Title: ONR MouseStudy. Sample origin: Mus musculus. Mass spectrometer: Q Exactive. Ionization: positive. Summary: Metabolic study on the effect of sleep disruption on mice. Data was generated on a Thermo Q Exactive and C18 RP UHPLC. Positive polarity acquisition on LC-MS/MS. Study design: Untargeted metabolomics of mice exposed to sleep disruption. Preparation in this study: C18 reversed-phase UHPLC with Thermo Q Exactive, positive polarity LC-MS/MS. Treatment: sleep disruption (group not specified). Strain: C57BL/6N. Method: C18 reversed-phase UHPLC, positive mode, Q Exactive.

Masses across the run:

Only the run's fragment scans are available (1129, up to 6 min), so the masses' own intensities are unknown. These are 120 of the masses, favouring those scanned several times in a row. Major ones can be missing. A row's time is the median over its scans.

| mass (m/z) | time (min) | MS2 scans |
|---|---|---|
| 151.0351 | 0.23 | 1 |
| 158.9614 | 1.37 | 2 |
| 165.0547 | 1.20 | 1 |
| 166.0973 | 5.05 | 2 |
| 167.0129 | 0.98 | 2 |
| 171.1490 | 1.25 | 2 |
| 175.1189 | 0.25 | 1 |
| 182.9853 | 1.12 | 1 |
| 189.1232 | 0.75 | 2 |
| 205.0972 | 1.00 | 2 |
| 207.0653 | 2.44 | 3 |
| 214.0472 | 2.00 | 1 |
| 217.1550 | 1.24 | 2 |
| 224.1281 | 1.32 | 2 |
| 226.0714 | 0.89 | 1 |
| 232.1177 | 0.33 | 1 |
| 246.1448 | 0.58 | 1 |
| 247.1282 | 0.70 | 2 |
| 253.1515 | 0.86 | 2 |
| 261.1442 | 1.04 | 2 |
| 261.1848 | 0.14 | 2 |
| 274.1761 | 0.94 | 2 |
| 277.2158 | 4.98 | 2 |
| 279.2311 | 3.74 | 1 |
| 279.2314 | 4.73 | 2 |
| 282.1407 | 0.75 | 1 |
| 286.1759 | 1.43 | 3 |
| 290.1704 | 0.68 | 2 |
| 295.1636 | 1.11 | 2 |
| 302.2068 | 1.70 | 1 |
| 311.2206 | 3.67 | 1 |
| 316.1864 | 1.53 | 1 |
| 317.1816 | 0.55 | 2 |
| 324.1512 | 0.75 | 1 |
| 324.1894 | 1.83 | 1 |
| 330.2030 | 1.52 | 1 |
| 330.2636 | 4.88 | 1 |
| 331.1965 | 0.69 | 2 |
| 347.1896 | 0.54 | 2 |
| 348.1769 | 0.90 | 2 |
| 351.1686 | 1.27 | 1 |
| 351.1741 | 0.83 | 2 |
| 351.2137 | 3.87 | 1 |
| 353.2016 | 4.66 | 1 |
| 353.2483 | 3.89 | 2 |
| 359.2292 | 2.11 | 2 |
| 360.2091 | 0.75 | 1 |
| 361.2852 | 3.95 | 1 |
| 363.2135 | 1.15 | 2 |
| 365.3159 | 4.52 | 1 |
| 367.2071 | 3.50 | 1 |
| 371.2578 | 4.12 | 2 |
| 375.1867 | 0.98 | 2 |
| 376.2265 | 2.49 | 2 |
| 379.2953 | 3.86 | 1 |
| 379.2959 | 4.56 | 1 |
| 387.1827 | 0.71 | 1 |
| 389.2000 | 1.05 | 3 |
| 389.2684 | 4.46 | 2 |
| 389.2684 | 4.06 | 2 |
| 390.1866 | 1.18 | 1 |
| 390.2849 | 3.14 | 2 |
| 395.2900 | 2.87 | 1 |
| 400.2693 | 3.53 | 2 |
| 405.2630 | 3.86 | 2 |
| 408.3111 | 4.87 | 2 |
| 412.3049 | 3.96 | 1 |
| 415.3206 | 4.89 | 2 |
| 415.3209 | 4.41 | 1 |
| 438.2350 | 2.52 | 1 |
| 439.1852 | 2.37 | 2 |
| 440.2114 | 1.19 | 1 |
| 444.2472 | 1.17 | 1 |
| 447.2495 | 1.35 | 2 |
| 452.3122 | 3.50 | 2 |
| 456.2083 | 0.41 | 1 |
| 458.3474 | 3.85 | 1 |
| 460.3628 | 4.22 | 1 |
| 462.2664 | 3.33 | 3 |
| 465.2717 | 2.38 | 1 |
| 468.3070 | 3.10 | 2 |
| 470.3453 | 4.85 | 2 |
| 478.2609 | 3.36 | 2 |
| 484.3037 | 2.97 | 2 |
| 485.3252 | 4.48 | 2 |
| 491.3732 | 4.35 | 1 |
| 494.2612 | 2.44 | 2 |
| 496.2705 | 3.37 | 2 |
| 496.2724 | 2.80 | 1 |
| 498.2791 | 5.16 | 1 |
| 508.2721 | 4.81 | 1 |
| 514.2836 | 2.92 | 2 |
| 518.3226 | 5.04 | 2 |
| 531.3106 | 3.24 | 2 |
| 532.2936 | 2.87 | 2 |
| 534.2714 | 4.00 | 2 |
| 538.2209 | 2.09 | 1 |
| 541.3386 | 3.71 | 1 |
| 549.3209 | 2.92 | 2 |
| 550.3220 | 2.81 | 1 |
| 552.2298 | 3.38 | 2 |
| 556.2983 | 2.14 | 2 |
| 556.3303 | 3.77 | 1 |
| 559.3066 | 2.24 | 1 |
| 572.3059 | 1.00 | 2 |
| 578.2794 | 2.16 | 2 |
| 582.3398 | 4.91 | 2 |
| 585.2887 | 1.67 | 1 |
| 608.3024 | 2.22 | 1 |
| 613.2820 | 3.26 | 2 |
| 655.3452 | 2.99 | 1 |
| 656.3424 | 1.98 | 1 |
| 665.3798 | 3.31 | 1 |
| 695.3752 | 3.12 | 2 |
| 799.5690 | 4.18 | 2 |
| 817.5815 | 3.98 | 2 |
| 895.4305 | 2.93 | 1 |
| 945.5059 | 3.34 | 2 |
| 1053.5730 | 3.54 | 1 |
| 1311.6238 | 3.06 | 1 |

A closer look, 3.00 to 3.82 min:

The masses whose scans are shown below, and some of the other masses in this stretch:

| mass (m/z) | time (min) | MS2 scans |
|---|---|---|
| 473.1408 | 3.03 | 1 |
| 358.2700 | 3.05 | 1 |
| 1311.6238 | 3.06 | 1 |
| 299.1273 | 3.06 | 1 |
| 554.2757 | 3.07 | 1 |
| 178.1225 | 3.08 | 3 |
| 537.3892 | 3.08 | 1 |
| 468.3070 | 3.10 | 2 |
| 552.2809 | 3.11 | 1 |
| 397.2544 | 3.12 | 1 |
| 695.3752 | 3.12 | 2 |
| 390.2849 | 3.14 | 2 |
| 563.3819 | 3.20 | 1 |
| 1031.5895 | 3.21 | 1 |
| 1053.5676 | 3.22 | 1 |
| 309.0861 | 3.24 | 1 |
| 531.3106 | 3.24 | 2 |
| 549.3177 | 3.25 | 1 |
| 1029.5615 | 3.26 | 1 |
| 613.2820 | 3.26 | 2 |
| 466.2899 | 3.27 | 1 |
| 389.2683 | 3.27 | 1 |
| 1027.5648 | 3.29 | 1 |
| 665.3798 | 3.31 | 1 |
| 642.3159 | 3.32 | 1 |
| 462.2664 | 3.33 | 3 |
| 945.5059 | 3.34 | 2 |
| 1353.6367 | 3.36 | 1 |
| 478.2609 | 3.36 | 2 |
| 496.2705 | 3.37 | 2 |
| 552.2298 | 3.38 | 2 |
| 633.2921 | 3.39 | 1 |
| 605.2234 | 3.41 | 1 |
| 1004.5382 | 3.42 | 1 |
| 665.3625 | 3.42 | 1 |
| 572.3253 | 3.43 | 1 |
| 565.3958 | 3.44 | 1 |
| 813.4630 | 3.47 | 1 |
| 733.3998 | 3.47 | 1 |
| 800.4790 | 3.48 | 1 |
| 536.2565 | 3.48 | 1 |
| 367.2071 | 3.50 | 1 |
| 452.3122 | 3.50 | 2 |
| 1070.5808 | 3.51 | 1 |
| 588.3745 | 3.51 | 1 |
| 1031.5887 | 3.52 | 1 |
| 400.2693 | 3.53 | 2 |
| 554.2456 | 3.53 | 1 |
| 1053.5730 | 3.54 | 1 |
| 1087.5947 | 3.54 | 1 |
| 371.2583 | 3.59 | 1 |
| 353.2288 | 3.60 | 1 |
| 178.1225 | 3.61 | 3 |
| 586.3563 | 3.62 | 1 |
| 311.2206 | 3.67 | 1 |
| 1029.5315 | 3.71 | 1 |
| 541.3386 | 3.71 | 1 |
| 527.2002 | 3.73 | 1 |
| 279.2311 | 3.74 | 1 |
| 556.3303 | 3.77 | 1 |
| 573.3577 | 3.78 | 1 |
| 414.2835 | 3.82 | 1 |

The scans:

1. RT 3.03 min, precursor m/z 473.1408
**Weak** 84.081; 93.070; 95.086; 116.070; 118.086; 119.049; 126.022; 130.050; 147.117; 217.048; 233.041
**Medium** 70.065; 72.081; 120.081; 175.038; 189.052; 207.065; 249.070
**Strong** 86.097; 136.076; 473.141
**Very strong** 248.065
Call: Low-mass fragments fit 120.081 C8H10N+, 86.097 C5H12N+, 72.081 C4H10N+, 70.065 C4H8N+.

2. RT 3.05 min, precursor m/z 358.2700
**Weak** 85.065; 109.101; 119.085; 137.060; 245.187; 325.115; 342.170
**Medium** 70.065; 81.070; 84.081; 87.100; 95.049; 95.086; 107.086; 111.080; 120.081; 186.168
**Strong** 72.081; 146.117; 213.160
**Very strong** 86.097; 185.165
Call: Likely formula C18H35N3O4 ([M+H]+, ion C18H36N3O4+).
Peaks: 213.160 C11H21N2O2+ (loss of C7H15NO2); 185.165 C10H21N2O+ (loss of C8H15NO3); 146.117 C7H16NO2+; 137.060 C8H9O2+; 120.081 C8H10N+; 111.080 C7H11O+; 107.086 C8H11+; 95.086 C7H11+; 95.049 C6H7O+; 86.097 C5H12N+; 84.081 C5H10N+; 81.070 C6H9+; 72.081 C4H10N+; 70.065 C4H8N+

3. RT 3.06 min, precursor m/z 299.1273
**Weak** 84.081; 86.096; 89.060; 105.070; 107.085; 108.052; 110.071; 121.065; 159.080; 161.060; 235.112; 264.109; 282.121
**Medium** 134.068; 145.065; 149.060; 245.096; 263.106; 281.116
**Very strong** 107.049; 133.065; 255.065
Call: Tentatively Enterolactone, O=C1OCC(Cc2cccc(O)c2)C1Cc1cccc(O)c1 (C18H18O4, [M+H]+).
Possible structures for C18H18O4 [M+H]+ (probability): 0.54 Enterolactone, O=C1OCC(Cc2cccc(O)c2)C1Cc1cccc(O)c1; 0.46 something else
Peaks: 281.116 C18H17O3+ (loss of H2O); 263.106 C18H15O2+ (loss of 2 H2O); 255.065 C15H11O4+ (loss of C3H8); 245.096 C18H13O+ (loss of 3 H2O); 149.060 C9H9O2+ (loss of C9H10O2); 145.065 C10H9O+ (loss of C8H10O3); 133.065 C9H9O+ (loss of C9H10O3); 107.049 C7H7O+ (loss of C11H12O3)

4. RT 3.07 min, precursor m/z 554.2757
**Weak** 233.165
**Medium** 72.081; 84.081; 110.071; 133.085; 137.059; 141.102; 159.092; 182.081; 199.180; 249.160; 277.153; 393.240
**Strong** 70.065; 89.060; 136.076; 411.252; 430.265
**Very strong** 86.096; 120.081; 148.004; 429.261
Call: Likely formula C26H45NO8S ([M+Na]+, ion C26H45NNaO8S+).
Peaks: 429.261 C24H38NaO5+ (loss of C2H7NO3S); 182.081 C9H12NO3+; 148.004 C2H7NNaO3S+; 137.059 C8H9O2+; 136.076 C8H10NO+; 133.085 C6H13O3+; 120.081 C8H10N+; 89.060 C4H9O2+; 86.096 C5H12N+; 84.081 C5H10N+; 72.081 C4H10N+; 70.065 C4H8N+

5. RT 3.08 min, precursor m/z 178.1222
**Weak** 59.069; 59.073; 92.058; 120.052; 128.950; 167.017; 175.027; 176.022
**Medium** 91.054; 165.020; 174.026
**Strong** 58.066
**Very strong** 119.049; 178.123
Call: Ion formula C11H16NO+; adduct and structure open.
Possible structures for C11H16NO [M]+ (probability): 0.34 (3-formylphenyl)methyl-trimethylazanium, C[N+](C)(C)Cc1cccc(C=O)c1; 0.27 (2-formylphenyl)methyl-trimethylazanium, C[N+](C)(C)Cc1ccccc1C=O; 0.16 trimethyl(phenacyl)azanium, C[N+](C)(C)CC(=O)c1ccccc1; 0.04 (4-formylphenyl)methyl-trimethylazanium, C[N+](C)(C)Cc1ccc(C=O)cc1; 0.19 something else
Peaks: 178.123 C11H16NO+ (precursor); 119.049 C8H7O+ (loss of C3H9N); 91.054 C7H7+ (loss of C4H9NO); 58.066 C3H8N+ (loss of C8H8O)

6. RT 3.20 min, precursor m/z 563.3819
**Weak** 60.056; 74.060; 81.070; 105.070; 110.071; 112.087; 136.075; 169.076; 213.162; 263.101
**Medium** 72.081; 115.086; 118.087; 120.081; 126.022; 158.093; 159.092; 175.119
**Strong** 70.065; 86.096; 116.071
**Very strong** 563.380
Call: Ion formula probably C30H51N4O6+.
Peaks: 563.380 C30H51N4O6+ (precursor); 263.101 C13H15N2O4+; 175.119 C6H15N4O2+; 169.076 C11H9N2+; 159.092 C10H11N2+; 158.093 C6H12N3O2+; 136.075 C8H10NO+; 120.081 C8H10N+; 118.087 C5H12NO2+; 116.071 C5H10NO2+; 115.086 C5H11N2O+; 112.087 C5H10N3+; 110.071 C5H8N3+; 105.070 C8H9+; 86.096 C5H12N+; 81.070 C6H9+; 74.060 C3H8NO+; 72.081 C4H10N+; 70.065 C4H8N+

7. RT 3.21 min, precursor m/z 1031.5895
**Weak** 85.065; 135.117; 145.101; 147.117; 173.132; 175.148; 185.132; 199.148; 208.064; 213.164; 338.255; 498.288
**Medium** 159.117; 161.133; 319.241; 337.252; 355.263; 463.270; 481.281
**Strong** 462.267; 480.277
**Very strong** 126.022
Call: Ion formula C52H91N2O14S2+; adduct and structure open. Class: Steroids and steroid derivatives.
Peaks: 462.267 C26H40NO4S+; 355.263 C24H35O2+; 208.064 C7H14NO4S+; 161.133 C12H17+; 159.117 C12H15+; 147.117 C11H15+; 126.022 C2H8NO3S+

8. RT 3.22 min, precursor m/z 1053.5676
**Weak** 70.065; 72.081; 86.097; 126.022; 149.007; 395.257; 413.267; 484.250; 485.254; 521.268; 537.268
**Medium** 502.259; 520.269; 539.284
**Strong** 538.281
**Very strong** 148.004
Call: Ion formula C52H90N2NaO14S2+; adduct and structure open. Class: Steroids and steroid derivatives.
Possible structures for C26H45NO7S [2M+Na]+ (probability): 0.13 taurohyocholic acid, CC(CCC(=O)NCCS(=O)(=O)O)C1CCC2C3C(O)C(O)C4CC(O)CCC4(C)C3CCC12C; 0.07 Taurocholic acid, CC(CCC(=O)NCCS(=O)(=O)O)C1CCC2C3C(O)CC4CC(O)CCC4(C)C3CC(O)C12C; 0.80 something else

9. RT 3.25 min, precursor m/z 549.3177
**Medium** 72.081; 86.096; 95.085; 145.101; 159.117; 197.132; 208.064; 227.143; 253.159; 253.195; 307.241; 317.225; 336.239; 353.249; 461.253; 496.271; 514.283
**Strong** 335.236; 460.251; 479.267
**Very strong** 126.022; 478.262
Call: Ion formula probably C26H49N2O8S+.
Possible structures for C26H45NO8S [M+NH4]+ (probability): 0.07 CC(CCC(=O)NCCS(=O)(=O)O)C1CCC2C3C(O)CC4C(O)C(O)CCC4(C)C3CC(O)C12C; 0.05 CC(CCC(=O)NCCS(=O)(=O)O)C1CCC2(O)C3C(O)CC4CC(O)CC(O)C4(C)C3CCC12C; 0.88 something else
Peaks: 514.283 C26H44NO7S+ (loss of H2O + NH3); 496.271 C26H42NO6S+ (loss of 2 H2O + NH3); 478.262 C26H40NO5S+; 460.251 C26H38NO4S+; 317.225 C16H33N2O2S+; 253.195 C19H25+; 227.143 C16H19O+; 208.064 C7H14NO4S+; 197.132 C15H17+; 159.117 C12H15+; 145.101 C11H13+; 126.022 C2H8NO3S+; 95.085 C7H11+; 86.096 C5H12N+; 72.081 C4H10N+

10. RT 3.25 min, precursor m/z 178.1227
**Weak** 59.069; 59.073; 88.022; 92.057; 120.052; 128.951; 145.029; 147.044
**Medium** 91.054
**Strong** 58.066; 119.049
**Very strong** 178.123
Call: Ion formula C11H16NO+; adduct and structure open.
Possible structures for C11H16NO [M]+ (probability): 0.34 (3-formylphenyl)methyl-trimethylazanium, C[N+](C)(C)Cc1cccc(C=O)c1; 0.27 (2-formylphenyl)methyl-trimethylazanium, C[N+](C)(C)Cc1ccccc1C=O; 0.16 trimethyl(phenacyl)azanium, C[N+](C)(C)CC(=O)c1ccccc1; 0.04 (4-formylphenyl)methyl-trimethylazanium, C[N+](C)(C)Cc1ccc(C=O)cc1; 0.19 something else
Peaks: 178.123 C11H16NO+ (precursor); 119.049 C8H7O+ (loss of C3H9N); 91.054 C7H7+ (loss of C4H9NO); 58.066 C3H8N+ (loss of C8H8O)

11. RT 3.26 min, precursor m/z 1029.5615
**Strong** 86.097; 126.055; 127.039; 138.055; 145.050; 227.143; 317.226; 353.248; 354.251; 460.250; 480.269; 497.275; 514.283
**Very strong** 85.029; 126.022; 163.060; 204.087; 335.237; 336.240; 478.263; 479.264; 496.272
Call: Low-mass fragments fit 138.055 C7H8NO2+, 127.039 C6H7O3+, 86.097 C5H12N+, 85.029 C4H5O2+.

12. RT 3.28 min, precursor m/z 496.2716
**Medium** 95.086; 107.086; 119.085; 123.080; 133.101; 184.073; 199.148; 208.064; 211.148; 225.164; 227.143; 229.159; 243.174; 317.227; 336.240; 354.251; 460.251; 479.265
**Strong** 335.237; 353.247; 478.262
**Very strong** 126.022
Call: Ion formula C26H42NO6S+; adduct and structure open. Class: Steroids and steroid derivatives.
Peaks: 478.262 C26H40NO5S+ (loss of H2O); 460.251 C26H38NO4S+ (loss of 2 H2O); 353.247 C24H33O2+; 335.237 C24H31O+; 317.227 C24H29+; 243.174 C17H23O+; 229.159 C16H21O+; 227.143 C16H19O+; 225.164 C17H21+; 211.148 C16H19+; 208.064 C7H14NO4S+; 199.148 C15H19+; 133.101 C10H13+; 126.022 C2H8NO3S+; 123.080 C8H11O+; 119.085 C9H11+; 107.086 C8H11+; 95.086 C7H11+

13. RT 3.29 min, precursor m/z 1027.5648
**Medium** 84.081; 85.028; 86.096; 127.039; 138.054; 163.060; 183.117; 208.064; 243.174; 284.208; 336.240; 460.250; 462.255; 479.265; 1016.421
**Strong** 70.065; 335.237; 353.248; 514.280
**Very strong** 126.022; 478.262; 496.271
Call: Likely formula C26H43NO7S ([2M+H]+, ion C52H87N2O14S2+). Another ion of the same compound would help confirm this.
Peaks: 243.174 C17H23O+; 208.064 C7H14NO4S+; 183.117 C14H15+; 163.060 C6H11O5+; 138.054 C7H8NO2+; 127.039 C6H7O3+; 126.022 C2H8NO3S+; 86.096 C5H12N+; 85.028 C4H5O2+; 84.081 C5H10N+; 70.065 C4H8N+

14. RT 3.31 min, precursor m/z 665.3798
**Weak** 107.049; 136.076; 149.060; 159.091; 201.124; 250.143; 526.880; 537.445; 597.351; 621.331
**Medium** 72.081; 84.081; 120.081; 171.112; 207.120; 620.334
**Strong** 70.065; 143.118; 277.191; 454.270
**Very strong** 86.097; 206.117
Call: Low-mass fragments fit 143.118 C7H15N2O+, 120.081 C8H10N+, 86.097 C5H12N+, 84.081 C5H10N+, 72.081 C4H10N+, 70.065 C4H8N+.

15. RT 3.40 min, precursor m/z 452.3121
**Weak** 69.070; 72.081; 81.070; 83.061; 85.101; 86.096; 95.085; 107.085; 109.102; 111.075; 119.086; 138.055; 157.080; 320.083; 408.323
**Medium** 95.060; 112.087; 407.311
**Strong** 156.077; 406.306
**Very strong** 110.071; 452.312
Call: Likely formula C24H41N3O5 ([M+H]+, ion C24H42N3O5+).
Possible structures for C24H41N3O5 [M+H]+ (probability): 0.12 O=C(O)CCCCCCCCCCCCCCCCC(=O)NC(Cc1cnc[nH]1)C(=O)O (in silico); 0.04 O=C(CCCCCCCC1OC1CCCCCCCCO)NC(Cc1cnc[nH]1)C(=O)O (in silico); 0.84 something else
Peaks: 452.312 C24H42N3O5+ (precursor); 406.306 C23H40N3O3+ (loss of CH2O2); 156.077 C6H10N3O2+; 112.087 C5H10N3+; 110.071 C5H8N3+; 95.085 C7H11+; 95.060 C5H7N2+; 86.096 C5H12N+; 83.061 C4H7N2+

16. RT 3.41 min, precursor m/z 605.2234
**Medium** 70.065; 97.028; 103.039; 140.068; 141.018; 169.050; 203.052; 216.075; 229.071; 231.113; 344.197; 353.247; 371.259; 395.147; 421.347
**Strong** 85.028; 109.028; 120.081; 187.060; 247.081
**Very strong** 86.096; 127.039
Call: Low-mass fragments fit 120.081 C8H10N+, 109.028 C6H5O2+, 103.039 C4H7O3+, 97.028 C5H5O2+, 86.096 C5H12N+, 85.028 C4H5O2+, 70.065 C4H8N+.

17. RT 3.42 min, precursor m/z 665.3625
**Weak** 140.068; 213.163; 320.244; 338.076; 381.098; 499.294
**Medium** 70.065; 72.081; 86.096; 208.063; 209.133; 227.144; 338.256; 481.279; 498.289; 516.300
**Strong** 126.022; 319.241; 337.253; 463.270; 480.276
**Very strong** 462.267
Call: Likely formula C31H53NO11S ([M+NH4]+, ion C31H57N2O11S+).
Possible structures for C31H53NO11S [M+NH4]+ (probability): 0.09 CC(CCC(=O)NCCS(=O)(=O)O)C1CCC2C3C(O)CC4CC(OC5OCC(O)C(O)C5O)CCC4(C)C3CC(O)C12C (in silico); 0.05 CC(CCC(=O)NCCS(=O)(=O)O)C1CCC2C3C(O)CC4CC(O)CCC4(C)C3CC(OC3OCC(O)C(O)C3O)C12C (in silico); 0.86 something else
Peaks: 516.300 C26H46NO7S+ (loss of C5H11NO4); 381.098 C13H21N2O9S+; 338.076 C8H20NO11S+; 227.144 C16H19O+; 213.163 C16H21+; 126.022 C2H8NO3S+; 86.096 C5H12N+; 72.081 C4H10N+; 70.065 C4H8N+

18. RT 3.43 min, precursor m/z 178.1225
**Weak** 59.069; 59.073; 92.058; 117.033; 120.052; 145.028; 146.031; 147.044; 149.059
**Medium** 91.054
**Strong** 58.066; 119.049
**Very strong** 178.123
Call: Ion formula C11H16NO+; adduct and structure open.
Possible structures for C11H16NO [M]+ (probability): 0.34 (3-formylphenyl)methyl-trimethylazanium, C[N+](C)(C)Cc1cccc(C=O)c1; 0.27 (2-formylphenyl)methyl-trimethylazanium, C[N+](C)(C)Cc1ccccc1C=O; 0.16 trimethyl(phenacyl)azanium, C[N+](C)(C)CC(=O)c1ccccc1; 0.04 (4-formylphenyl)methyl-trimethylazanium, C[N+](C)(C)Cc1ccc(C=O)cc1; 0.19 something else
Peaks: 178.123 C11H16NO+ (precursor); 119.049 C8H7O+ (loss of C3H9N); 91.054 C7H7+ (loss of C4H9NO); 58.066 C3H8N+ (loss of C8H8O)

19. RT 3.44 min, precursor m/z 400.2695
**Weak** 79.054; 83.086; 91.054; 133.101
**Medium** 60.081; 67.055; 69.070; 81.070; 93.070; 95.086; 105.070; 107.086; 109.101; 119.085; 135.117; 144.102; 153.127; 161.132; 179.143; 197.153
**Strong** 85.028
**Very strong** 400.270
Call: Lipid: CAR 14:2;O2 (C21H37NO6, [M+H]+).
Peaks: 400.270 C21H38NO6+ (precursor); 197.153 C12H21O2+; 179.143 C12H19O+; 161.132 C12H17+; 153.127 C10H17O+; 144.102 C7H14NO2+; 135.117 C10H15+; 133.101 C10H13+; 119.085 C9H11+; 109.101 C8H13+; 107.086 C8H11+; 105.070 C8H9+; 95.086 C7H11+; 93.070 C7H9+; 91.054 C7H7+; 85.028 C4H5O2+; 83.086 C6H11+; 81.070 C6H9+; 79.054 C6H7+; 69.070 C5H9+; 67.055 C5H7+; 60.081 C3H10N+

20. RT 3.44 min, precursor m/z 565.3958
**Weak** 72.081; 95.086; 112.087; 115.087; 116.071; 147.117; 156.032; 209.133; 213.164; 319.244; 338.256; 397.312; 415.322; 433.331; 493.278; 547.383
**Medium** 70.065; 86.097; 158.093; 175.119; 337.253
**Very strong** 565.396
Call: C30H52N4O6, [M+H]+: Arg-CA or an isomer (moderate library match). CC(CCC(=O)NC(CCCN=C(N)N)C(=O)O)C1CCC2C3C(O)CC4CC(O)CCC4(C)C3CC(O)C12C.
Peaks: 565.396 C30H53N4O6+ (precursor); 547.383 C30H51N4O5+ (loss of H2O); 213.164 C16H21+; 209.133 C16H17+; 175.119 C6H15N4O2+; 158.093 C6H12N3O2+; 147.117 C11H15+; 116.071 C5H10NO2+; 115.087 C5H11N2O+; 112.087 C5H10N3+; 95.086 C7H11+; 72.081 C4H10N+; 70.065 C4H8N+

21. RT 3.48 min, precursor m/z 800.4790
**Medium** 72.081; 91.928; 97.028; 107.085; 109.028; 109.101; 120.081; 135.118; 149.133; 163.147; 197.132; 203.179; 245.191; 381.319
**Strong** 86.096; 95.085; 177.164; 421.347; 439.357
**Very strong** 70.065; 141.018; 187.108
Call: Ion formula probably C41H70NO14+.
Peaks: 439.357 C30H47O2+; 421.347 C30H45O+; 245.191 C17H25O+; 203.179 C15H23+; 197.132 C15H17+; 177.164 C13H21+; 149.133 C11H17+; 141.018 C6H5O4+; 135.118 C10H15+; 109.101 C8H13+; 109.028 C6H5O2+; 107.085 C8H11+; 97.028 C5H5O2+; 95.085 C7H11+

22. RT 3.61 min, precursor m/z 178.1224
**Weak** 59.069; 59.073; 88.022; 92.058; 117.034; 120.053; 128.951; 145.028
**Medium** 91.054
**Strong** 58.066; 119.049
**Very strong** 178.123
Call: Ion formula C11H16NO+; adduct and structure open.
Possible structures for C11H16NO [M]+ (probability): 0.34 (3-formylphenyl)methyl-trimethylazanium, C[N+](C)(C)Cc1cccc(C=O)c1; 0.27 (2-formylphenyl)methyl-trimethylazanium, C[N+](C)(C)Cc1ccccc1C=O; 0.16 trimethyl(phenacyl)azanium, C[N+](C)(C)CC(=O)c1ccccc1; 0.04 (4-formylphenyl)methyl-trimethylazanium, C[N+](C)(C)Cc1ccc(C=O)cc1; 0.19 something else
Peaks: 178.123 C11H16NO+ (precursor); 119.049 C8H7O+ (loss of C3H9N); 91.054 C7H7+ (loss of C4H9NO); 58.066 C3H8N+ (loss of C8H8O)

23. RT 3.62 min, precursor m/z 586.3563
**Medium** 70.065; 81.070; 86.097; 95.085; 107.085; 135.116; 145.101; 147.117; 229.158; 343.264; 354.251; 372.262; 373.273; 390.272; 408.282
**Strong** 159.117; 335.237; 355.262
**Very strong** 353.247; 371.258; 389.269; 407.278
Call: Low-mass fragments fit 159.117 C12H15+, 147.117 C11H15+, 145.101 C11H13+, 135.116 C10H15+, 107.085 C8H11+, 95.085 C7H11+, 86.097 C5H12N+, 81.070 C6H9+, 70.065 C4H8N+.

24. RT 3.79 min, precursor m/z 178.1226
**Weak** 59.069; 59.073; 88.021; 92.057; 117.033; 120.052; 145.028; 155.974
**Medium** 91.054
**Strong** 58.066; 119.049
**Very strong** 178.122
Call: Ion formula C11H16NO+; adduct and structure open.
Possible structures for C11H16NO [M]+ (probability): 0.34 (3-formylphenyl)methyl-trimethylazanium, C[N+](C)(C)Cc1cccc(C=O)c1; 0.27 (2-formylphenyl)methyl-trimethylazanium, C[N+](C)(C)Cc1ccccc1C=O; 0.16 trimethyl(phenacyl)azanium, C[N+](C)(C)CC(=O)c1ccccc1; 0.04 (4-formylphenyl)methyl-trimethylazanium, C[N+](C)(C)Cc1ccc(C=O)cc1; 0.19 something else
Peaks: 178.122 C11H16NO+ (precursor); 119.049 C8H7O+ (loss of C3H9N); 91.054 C7H7+ (loss of C4H9NO); 58.066 C3H8N+ (loss of C8H8O)

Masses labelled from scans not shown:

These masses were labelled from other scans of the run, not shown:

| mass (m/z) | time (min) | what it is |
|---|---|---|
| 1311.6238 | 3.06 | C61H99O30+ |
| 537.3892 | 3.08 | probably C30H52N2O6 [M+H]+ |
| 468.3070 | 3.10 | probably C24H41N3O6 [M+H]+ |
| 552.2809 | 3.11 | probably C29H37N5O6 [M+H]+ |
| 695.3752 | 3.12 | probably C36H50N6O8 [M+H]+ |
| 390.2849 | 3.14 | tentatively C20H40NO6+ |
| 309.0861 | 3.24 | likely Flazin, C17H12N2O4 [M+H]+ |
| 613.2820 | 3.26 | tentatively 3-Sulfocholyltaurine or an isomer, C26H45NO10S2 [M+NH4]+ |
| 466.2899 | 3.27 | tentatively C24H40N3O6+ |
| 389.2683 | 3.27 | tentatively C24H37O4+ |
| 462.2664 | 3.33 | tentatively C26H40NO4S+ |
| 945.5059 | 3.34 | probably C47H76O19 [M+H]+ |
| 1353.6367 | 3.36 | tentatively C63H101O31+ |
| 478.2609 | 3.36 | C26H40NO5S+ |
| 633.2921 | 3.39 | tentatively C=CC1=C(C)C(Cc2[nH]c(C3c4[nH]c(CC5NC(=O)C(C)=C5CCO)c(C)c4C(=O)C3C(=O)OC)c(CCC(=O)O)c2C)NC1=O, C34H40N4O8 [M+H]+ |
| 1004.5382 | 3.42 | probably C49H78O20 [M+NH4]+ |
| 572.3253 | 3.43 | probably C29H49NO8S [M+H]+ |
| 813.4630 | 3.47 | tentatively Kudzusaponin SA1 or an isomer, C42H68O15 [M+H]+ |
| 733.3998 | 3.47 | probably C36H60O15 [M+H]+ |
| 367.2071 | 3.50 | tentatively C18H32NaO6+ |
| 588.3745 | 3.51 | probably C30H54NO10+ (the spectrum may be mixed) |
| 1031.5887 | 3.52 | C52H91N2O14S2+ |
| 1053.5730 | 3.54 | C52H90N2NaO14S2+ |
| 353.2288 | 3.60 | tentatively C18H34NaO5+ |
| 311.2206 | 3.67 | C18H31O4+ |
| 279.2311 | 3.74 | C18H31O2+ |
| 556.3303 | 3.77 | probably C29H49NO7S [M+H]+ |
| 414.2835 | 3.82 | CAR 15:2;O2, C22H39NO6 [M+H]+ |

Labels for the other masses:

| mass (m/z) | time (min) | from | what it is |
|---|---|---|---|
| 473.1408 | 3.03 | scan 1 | no label |
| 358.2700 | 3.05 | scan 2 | probably C18H35N3O4 [M+H]+ |
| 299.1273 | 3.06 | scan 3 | tentatively Enterolactone, C18H18O4 [M+H]+ |
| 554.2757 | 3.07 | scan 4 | probably C26H45NO8S [M+Na]+ |
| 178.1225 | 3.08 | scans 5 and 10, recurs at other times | C11H16NO+ (perhaps background, or a peak's tail) |
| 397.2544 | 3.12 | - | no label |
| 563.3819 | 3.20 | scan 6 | tentatively C30H51N4O6+ |
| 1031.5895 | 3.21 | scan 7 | C52H91N2O14S2+ |
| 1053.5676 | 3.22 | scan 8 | C52H90N2NaO14S2+ |
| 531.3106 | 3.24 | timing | probably [M+NH4]+ of the molecule that gives 1027.5648 (C26H43NO7S) |
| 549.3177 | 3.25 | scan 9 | tentatively C26H49N2O8S+ |
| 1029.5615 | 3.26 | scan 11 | no label |
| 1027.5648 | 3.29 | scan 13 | probably C26H43NO7S [2M+H]+ |
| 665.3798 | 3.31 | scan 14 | no label |
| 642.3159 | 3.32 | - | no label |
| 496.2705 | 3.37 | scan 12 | C26H42NO6S+ |
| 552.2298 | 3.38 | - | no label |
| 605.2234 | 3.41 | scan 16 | no label |
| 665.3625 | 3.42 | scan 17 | probably C31H53NO11S [M+NH4]+ |
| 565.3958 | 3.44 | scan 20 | tentatively Arg-CA or an isomer, C30H52N4O6 [M+H]+ |
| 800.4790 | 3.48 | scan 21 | tentatively C41H70NO14+ |
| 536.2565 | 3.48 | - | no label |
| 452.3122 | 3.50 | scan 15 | probably C24H41N3O5 [M+H]+ |
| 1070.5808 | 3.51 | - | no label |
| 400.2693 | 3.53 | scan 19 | CAR 14:2;O2, C21H37NO6 [M+H]+ |
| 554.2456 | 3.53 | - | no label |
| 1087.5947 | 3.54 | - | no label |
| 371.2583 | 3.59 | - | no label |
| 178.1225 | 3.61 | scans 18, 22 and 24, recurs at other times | C11H16NO+ (perhaps background, or a peak's tail) |
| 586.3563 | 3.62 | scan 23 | no label |
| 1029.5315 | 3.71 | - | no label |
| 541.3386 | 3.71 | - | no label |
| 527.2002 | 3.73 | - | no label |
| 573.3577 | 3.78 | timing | probably [M+NH4]+ of the molecule that gives 556.3303 (C29H49NO7S) |

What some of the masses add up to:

- At 3.29 min, 2 masses probably come from one molecule, C26H43NO7S: 1027.5648 [2M+H]+ and 531.3106 [M+NH4]+.
- At 3.77 min, 2 masses probably come from one molecule, C29H49NO7S: 556.3303 [M+H]+ and 573.3577 [M+NH4]+.